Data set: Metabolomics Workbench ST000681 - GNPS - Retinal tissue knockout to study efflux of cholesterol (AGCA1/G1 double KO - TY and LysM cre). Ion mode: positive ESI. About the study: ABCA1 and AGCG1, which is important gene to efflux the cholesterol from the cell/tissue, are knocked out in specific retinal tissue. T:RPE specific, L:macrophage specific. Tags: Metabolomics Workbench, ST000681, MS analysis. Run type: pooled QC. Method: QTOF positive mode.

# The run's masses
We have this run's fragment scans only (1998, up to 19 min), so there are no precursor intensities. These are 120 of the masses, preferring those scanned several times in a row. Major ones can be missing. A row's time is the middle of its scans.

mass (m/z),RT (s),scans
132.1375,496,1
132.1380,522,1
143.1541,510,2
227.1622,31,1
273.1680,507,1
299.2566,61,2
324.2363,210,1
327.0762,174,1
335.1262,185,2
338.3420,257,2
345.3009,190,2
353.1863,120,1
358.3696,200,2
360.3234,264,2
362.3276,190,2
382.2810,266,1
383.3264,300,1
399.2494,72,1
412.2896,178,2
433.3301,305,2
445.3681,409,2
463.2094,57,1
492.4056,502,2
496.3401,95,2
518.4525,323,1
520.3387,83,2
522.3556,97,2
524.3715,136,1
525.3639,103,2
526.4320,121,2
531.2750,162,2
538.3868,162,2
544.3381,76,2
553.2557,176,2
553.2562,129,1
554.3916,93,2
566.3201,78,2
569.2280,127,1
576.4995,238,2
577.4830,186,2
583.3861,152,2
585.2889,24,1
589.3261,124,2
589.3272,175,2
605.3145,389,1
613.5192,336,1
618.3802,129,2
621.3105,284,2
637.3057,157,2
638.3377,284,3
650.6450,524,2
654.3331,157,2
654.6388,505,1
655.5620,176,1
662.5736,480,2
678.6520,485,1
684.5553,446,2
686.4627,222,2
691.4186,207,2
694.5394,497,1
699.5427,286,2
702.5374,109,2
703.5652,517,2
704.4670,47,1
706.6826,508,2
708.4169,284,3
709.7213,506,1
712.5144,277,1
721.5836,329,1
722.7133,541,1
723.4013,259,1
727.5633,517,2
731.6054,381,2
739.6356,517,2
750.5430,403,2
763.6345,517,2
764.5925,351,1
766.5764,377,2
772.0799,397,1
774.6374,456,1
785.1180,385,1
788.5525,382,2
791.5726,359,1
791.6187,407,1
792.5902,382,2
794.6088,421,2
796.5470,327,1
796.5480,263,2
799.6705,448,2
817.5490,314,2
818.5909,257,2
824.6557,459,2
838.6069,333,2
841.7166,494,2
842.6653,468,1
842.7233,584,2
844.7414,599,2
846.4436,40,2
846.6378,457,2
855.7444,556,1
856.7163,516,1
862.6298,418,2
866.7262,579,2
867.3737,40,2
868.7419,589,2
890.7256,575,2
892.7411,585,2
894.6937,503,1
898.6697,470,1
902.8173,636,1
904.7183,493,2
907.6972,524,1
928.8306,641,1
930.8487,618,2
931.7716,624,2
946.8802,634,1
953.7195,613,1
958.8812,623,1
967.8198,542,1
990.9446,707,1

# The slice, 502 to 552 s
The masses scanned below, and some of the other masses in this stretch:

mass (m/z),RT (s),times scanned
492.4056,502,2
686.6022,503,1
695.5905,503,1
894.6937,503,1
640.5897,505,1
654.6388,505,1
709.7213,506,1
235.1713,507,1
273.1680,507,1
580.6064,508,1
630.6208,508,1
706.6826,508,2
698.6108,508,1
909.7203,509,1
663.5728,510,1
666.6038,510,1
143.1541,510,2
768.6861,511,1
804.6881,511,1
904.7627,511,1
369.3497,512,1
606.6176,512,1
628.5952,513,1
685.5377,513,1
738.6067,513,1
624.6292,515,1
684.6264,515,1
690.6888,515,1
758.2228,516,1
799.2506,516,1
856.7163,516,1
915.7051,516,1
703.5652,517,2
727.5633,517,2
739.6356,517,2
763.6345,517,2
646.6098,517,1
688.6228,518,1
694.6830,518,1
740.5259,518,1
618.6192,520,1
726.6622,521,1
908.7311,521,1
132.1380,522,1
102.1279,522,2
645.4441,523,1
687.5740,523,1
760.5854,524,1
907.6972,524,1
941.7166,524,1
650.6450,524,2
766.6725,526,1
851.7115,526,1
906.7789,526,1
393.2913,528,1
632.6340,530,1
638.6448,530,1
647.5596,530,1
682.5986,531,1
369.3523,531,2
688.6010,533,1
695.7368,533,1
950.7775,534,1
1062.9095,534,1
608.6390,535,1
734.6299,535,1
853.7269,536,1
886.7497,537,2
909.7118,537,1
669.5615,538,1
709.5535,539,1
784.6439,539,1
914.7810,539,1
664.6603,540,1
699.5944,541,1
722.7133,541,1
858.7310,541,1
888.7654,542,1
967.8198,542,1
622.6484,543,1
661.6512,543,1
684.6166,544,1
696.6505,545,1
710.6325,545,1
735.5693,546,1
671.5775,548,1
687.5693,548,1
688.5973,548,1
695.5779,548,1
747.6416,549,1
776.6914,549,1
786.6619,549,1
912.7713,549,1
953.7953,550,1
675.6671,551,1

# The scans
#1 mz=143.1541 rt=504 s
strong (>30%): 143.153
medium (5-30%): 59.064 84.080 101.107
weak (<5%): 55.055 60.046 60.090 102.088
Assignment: Ion C8H19N2+, likely [M+H]+ of C8H18N2; structure open.

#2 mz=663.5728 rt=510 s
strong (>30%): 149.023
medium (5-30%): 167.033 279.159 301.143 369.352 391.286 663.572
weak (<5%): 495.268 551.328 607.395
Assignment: Ion C45H75O3+, likely [M+H]+ of C45H74O3; structure open. A better scan would help confirm this.
Annotated peaks:
  149.023 = C8H5O3+
  369.352 = C27H45+
  663.572 = precursor

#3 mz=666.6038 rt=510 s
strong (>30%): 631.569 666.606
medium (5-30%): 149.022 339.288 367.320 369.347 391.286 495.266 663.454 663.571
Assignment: Ion C41H80NO5+, likely [M+NH4]+ of C41H76O5; structure open. Likely class: Glycerolipids.
Annotated peaks:
  339.288 = C21H39O3+
  367.320 = C23H43O3+
  631.569 = C41H75O4+ loss of H2O + NH3
  666.606 = precursor

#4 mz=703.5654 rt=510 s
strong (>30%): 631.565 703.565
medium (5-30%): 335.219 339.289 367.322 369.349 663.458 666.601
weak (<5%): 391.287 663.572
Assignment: Likely the lipid CE 18:2;O2 (C45H76O4, [M+Na]+). This ion alone may not settle the call.
Annotated peaks:
  339.289 = C21H39O3+
  367.322 = C23H43O3+
  391.287 = C24H39O4+
  703.565 = precursor

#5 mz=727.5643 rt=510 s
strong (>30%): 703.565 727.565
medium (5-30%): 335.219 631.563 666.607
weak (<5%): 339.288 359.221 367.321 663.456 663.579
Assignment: Formula candidates: C42H80O7P+, score 0.59; C44H75N2O6+, score 0.09. If right, neutral C42H79O7P, [M+H]+. If C42H80O7P+: peaks explained: 631.563 C41H75O4+, 335.219 C20H31O4+.

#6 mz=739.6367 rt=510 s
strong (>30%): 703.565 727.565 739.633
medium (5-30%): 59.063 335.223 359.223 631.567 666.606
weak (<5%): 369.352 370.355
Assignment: Ion formula C47H83N2O4+; adduct and structure open. This ion alone may not settle the call. Some main peaks are unassigned, so the spectrum may be mixed.

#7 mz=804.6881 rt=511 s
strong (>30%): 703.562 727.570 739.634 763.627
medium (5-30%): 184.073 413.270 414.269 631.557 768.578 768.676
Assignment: A weak lead: PC O-38:0, C46H94NO7P, [M+H]+.
Annotated peaks:
  184.073 = C5H15NO4P+
  703.562 = C40H80O7P+ loss of C6H15N
  739.634 = C45H88O5P+

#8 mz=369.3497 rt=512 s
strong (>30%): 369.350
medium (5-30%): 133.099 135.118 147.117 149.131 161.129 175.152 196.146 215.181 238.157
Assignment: Tentative composition C27H45+. A better scan would help confirm this.

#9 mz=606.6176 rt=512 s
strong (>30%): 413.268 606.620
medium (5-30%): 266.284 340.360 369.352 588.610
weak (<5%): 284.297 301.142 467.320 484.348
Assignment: Ion formula C40H80NO2+; adduct and structure open. A better scan would help confirm this.

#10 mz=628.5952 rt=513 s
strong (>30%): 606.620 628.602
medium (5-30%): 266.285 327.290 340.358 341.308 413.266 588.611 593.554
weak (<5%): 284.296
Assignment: Likely inorganic or metal-containing ion. A better scan would help confirm this.

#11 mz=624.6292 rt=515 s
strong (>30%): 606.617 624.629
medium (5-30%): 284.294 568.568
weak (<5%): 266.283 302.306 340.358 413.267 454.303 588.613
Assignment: C40H81NO3, [M+H]+: Cer 40:0;O2 or an isomer (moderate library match).
Annotated peaks:
  266.283 = C18H36N+
  284.294 = C18H38NO+
  302.306 = C18H40NO2+
  340.358 = C22H46NO+
  606.617 = C40H80NO2+ loss of H2O
  624.629 = precursor

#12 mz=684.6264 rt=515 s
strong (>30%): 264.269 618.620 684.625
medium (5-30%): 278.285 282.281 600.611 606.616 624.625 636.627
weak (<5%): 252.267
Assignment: Likely the lipid Cer 43:2;O2 (C43H83NO3, [M+Na]+). This ion alone may not settle the call.
Annotated peaks:
  252.267 = C17H34N+
  264.269 = C18H34N+
  278.285 = C19H36N+
  282.281 = C18H36NO+
  600.611 = C41H78NO+ loss of C2H5NaO2
  606.616 = C40H80NO2+ loss of C3H3NaO
  624.625 = C40H82NO3+ loss of C3HNa
  636.627 = C41H82NO3+ loss of C2HNa
  684.625 = precursor

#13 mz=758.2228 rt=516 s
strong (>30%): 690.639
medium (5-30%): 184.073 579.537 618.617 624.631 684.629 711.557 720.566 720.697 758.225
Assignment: Likely siloxane background ion. A better scan would help confirm this.

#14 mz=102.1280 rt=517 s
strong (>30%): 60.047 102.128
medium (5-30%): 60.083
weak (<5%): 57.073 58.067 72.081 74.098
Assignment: Tentative composition C6H16N+.

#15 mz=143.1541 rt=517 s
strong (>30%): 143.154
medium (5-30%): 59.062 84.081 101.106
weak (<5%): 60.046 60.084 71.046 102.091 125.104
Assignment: Ion C8H19N2+, likely [M+H]+ of C8H18N2; structure open.

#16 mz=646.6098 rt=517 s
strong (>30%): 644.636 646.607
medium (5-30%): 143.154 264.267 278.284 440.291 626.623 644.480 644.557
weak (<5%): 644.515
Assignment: Comes out with scan 11, and together they fit one molecule, C40H81NO3, as [M+H]+ there and [M+Na]+ here. So this ion is probably C40H81NNaO3+.

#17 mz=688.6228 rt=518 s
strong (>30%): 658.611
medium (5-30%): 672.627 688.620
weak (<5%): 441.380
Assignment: Tentative composition C42H83NNaO4+. This ion alone may not settle the call.
Annotated peaks:
  658.611 = C41H81NNaO3+ loss of CH2O
  688.620 = precursor

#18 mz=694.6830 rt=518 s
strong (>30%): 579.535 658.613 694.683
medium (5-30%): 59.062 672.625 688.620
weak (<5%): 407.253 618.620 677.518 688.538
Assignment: Likely inorganic or metal-containing ion.

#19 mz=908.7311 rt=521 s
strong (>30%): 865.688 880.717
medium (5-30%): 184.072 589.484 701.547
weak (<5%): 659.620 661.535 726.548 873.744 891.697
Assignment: Tentative composition C55H99NNaO7+. This ion alone may not settle the call.
Annotated peaks:
  589.484 = C37H65O5+
  865.688 = C53H94NaO7+ loss of C2H5N
  880.717 = C54H97NaO7+•

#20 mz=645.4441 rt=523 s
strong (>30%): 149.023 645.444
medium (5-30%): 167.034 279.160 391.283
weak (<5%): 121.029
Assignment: Tentative composition C42H62O3P+. This ion alone may not settle the call.

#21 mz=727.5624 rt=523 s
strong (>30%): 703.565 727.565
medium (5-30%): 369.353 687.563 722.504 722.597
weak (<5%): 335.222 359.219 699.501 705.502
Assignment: Formula candidates: C44H75N2O6+, score 0.10.

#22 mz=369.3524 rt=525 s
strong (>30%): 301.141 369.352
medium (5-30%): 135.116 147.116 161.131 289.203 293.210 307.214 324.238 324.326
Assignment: Ion formula C27H45+; adduct and structure open. A better scan would help confirm this.

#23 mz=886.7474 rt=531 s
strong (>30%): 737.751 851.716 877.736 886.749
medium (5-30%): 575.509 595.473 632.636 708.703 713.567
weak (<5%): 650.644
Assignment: Tentative composition C55H100NO7+. A better scan would help confirm this.
Annotated peaks:
  632.636 = C42H82NO2+
  650.644 = C42H84NO3+
  708.703 = C49H90NO+ loss of C6H10O6
  713.567 = C45H77O6+ loss of C10H23NO
  737.751 = C52H97O+ loss of C3H3NO6
  851.716 = C55H95O6+ loss of H2O + NH3
  886.749 = precursor

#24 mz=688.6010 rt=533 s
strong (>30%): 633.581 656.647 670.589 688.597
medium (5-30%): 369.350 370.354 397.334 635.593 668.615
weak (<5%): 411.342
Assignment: Ion formula C42H83KNO3+; adduct and structure open. This ion alone may not settle the call.

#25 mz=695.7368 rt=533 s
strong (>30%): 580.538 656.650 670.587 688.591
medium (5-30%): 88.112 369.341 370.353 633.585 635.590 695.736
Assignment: Likely inorganic or metal-containing ion.

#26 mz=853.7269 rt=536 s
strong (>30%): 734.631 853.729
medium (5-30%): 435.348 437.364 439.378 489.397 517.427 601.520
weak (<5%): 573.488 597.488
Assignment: Tentative composition C55H97O6+. A better scan would help confirm this.
Annotated peaks:
  435.348 = C27H47O4+
  437.364 = C27H49O4+
  439.378 = C27H51O4+
  517.427 = C33H57O4+
  573.488 = C37H65O4+
  597.488 = C39H65O4+
  601.520 = C39H69O4+
  734.631 = C53H82O+•
  853.729 = precursor

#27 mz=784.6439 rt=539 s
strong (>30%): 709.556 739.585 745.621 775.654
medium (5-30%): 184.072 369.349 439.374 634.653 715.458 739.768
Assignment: Tentative composition C49H86NO6+. A better scan would help confirm this.
Annotated peaks:
  369.349 = C27H45+
  439.374 = C27H51O4+
  739.585 = C47H79O6+ loss of C2H7N
  745.621 = C46H83NO6+•

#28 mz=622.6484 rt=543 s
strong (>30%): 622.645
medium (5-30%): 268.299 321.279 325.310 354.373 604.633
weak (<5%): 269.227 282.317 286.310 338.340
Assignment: Ion C41H84NO2+, likely [M+H]+ of C41H83NO2; structure open.

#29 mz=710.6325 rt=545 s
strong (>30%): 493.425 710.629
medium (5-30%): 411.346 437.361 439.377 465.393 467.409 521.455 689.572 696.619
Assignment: triacylglycerol; TG 40:1; C43H80O6; [M+NH4]+.
Annotated peaks:
  411.346 = C25H47O4+
  437.361 = C27H49O4+
  439.377 = C27H51O4+
  465.393 = C29H53O4+
  467.409 = C29H55O4+
  493.425 = C31H57O4+
  521.455 = C33H61O4+ loss of C10H23NO2
  710.629 = precursor

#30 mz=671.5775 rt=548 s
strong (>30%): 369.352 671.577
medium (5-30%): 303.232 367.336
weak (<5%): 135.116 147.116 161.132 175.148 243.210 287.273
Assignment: Likely the lipid CE 20:5 (C47H74O2, [M+H]+).
Annotated peaks:
  303.232 = C20H31O2+
  367.336 = C27H43+
  369.352 = C27H45+
  671.577 = precursor

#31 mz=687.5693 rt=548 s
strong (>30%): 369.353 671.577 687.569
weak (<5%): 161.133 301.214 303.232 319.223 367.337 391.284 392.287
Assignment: Tentative composition C45H76NaO3+. This spectrum alone may not be enough to confirm it.
Annotated peaks:
  161.133 = C12H17+
  303.232 = C20H31O2+
  319.223 = C18H32NaO3+
  367.337 = C27H43+
  369.353 = C27H45+
  687.569 = precursor

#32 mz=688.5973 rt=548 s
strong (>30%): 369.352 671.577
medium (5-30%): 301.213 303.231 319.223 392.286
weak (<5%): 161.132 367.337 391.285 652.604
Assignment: A weak lead: CE 20:5, C47H74O2, [M+NH4]+.
Annotated peaks:
  303.231 = C20H31O2+
  369.352 = C27H45+
  671.577 = C47H75O2+ loss of NH3

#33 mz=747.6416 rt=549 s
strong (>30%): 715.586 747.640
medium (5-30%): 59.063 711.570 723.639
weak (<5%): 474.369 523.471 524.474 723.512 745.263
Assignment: Tentative composition C49H83N2O3+. This ion alone may not settle the call.

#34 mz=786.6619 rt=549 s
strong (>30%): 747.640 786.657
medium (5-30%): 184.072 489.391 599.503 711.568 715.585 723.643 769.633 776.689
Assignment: Tentative composition C49H88NO6+. Likely class: Glycerolipids.
Annotated peaks:
  489.391 = C31H53O4+
  599.503 = C39H67O4+ loss of C10H21NO2
  715.585 = C45H79O6+ loss of C4H9N
  747.640 = C46H85NO6+•
  769.633 = C49H85O6+ loss of NH3
  786.657 = precursor

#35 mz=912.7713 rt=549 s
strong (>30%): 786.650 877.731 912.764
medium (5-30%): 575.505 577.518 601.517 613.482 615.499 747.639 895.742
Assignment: Ion formula C57H102NO7+; adduct and structure open.
Annotated peaks:
  575.505 = C37H67O4+
  577.518 = C37H69O4+
  601.517 = C39H69O4+
  613.482 = C39H65O5+
  615.499 = C39H67O5+
  747.639 = C46H85NO6+•
  877.731 = C57H97O6+ loss of H2O + NH3
  895.742 = C57H99O7+ loss of NH3
  912.764 = precursor

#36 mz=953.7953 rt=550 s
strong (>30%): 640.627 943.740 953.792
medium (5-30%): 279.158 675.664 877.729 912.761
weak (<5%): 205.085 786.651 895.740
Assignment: Ion formula C59H105N2O7+; adduct and structure open. This ion alone may not settle the call.

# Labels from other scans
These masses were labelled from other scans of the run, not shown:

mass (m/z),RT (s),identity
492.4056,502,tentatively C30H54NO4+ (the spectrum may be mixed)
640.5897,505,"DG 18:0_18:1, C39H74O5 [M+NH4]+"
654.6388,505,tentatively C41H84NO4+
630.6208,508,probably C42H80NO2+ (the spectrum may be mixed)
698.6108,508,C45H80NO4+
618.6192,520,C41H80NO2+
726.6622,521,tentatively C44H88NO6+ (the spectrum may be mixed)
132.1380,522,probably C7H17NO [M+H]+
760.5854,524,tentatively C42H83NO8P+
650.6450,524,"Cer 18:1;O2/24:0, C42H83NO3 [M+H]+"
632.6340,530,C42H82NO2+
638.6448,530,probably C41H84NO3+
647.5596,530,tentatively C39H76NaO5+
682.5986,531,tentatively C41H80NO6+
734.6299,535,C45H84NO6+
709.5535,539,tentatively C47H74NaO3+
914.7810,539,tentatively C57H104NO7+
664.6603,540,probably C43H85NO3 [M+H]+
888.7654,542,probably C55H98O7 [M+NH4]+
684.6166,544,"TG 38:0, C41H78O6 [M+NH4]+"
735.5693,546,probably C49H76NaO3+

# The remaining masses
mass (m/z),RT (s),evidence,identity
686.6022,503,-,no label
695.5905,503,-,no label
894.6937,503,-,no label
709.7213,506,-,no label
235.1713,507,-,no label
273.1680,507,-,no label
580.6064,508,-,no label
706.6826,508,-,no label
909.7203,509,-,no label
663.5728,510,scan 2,probably C45H74O3 [M+H]+
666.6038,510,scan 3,probably C41H76O5 [M+NH4]+
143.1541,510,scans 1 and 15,probably C8H18N2 [M+H]+
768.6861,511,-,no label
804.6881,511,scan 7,"tentatively PC O-38:0, C46H94NO7P [M+H]+"
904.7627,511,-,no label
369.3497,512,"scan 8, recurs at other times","tentatively C27H45+ (perhaps background, or a peak's tail)"
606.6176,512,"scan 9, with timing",probably [M+H-H2O]+ of the molecule that gives 624.6292 (tentatively Cer 40:0;O2 or an isomer)
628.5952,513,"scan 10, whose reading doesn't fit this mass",no label
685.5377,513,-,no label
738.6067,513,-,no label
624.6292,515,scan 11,"tentatively Cer 40:0;O2 or an isomer, C40H81NO3 [M+H]+"
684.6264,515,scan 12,"likely Cer 43:2;O2, C43H83NO3 [M+Na]+"
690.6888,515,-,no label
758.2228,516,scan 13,probably a siloxane background ion
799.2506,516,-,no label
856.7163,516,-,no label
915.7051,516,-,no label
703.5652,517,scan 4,"likely CE 18:2;O2, C45H76O4 [M+Na]+"
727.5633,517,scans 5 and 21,no label
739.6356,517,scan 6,probably C47H83N2O4+ (the spectrum may be mixed)
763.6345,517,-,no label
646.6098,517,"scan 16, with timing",probably [M+Na]+ of the molecule that gives 624.6292 (tentatively Cer 40:0;O2 or an isomer)
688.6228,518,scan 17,tentatively C42H83NNaO4+
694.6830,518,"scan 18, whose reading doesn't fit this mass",no label
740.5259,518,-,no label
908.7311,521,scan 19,tentatively C55H99NNaO7+
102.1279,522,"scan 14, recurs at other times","tentatively C6H16N+ (perhaps background, or a peak's tail)"
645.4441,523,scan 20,tentatively C42H62O3P+
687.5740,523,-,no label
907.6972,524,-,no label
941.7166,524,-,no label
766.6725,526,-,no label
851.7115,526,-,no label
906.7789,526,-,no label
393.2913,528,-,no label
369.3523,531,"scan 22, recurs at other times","probably C27H45+ (perhaps background, or a peak's tail)"
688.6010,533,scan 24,probably C42H83KNO3+
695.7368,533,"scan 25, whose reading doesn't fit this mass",no label
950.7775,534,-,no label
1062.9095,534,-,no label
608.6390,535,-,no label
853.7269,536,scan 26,tentatively C55H97O6+
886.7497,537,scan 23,tentatively C55H100NO7+
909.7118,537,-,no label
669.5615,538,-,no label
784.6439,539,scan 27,tentatively C49H86NO6+
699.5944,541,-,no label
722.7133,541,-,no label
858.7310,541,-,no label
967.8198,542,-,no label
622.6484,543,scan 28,probably C41H83NO2 [M+H]+
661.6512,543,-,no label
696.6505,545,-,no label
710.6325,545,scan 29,"TG 40:1, C43H80O6 [M+NH4]+"
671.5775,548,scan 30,"likely CE 20:5, C47H74O2 [M+H]+"
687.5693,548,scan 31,tentatively C45H76NaO3+
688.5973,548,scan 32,"tentatively CE 20:5, C47H74O2 [M+NH4]+"
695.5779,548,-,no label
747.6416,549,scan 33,tentatively C49H83N2O3+
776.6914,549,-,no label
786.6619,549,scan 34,tentatively C49H88NO6+
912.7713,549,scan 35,C57H102NO7+
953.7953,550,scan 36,probably C59H105N2O7+
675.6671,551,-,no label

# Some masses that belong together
- At 515 s, 3 masses probably come from one molecule, tentatively Cer 40:0;O2 or an isomer (C40H81NO3): 624.6292 [M+H]+, 646.6098 [M+Na]+ and 606.6176 [M+H-H2O]+.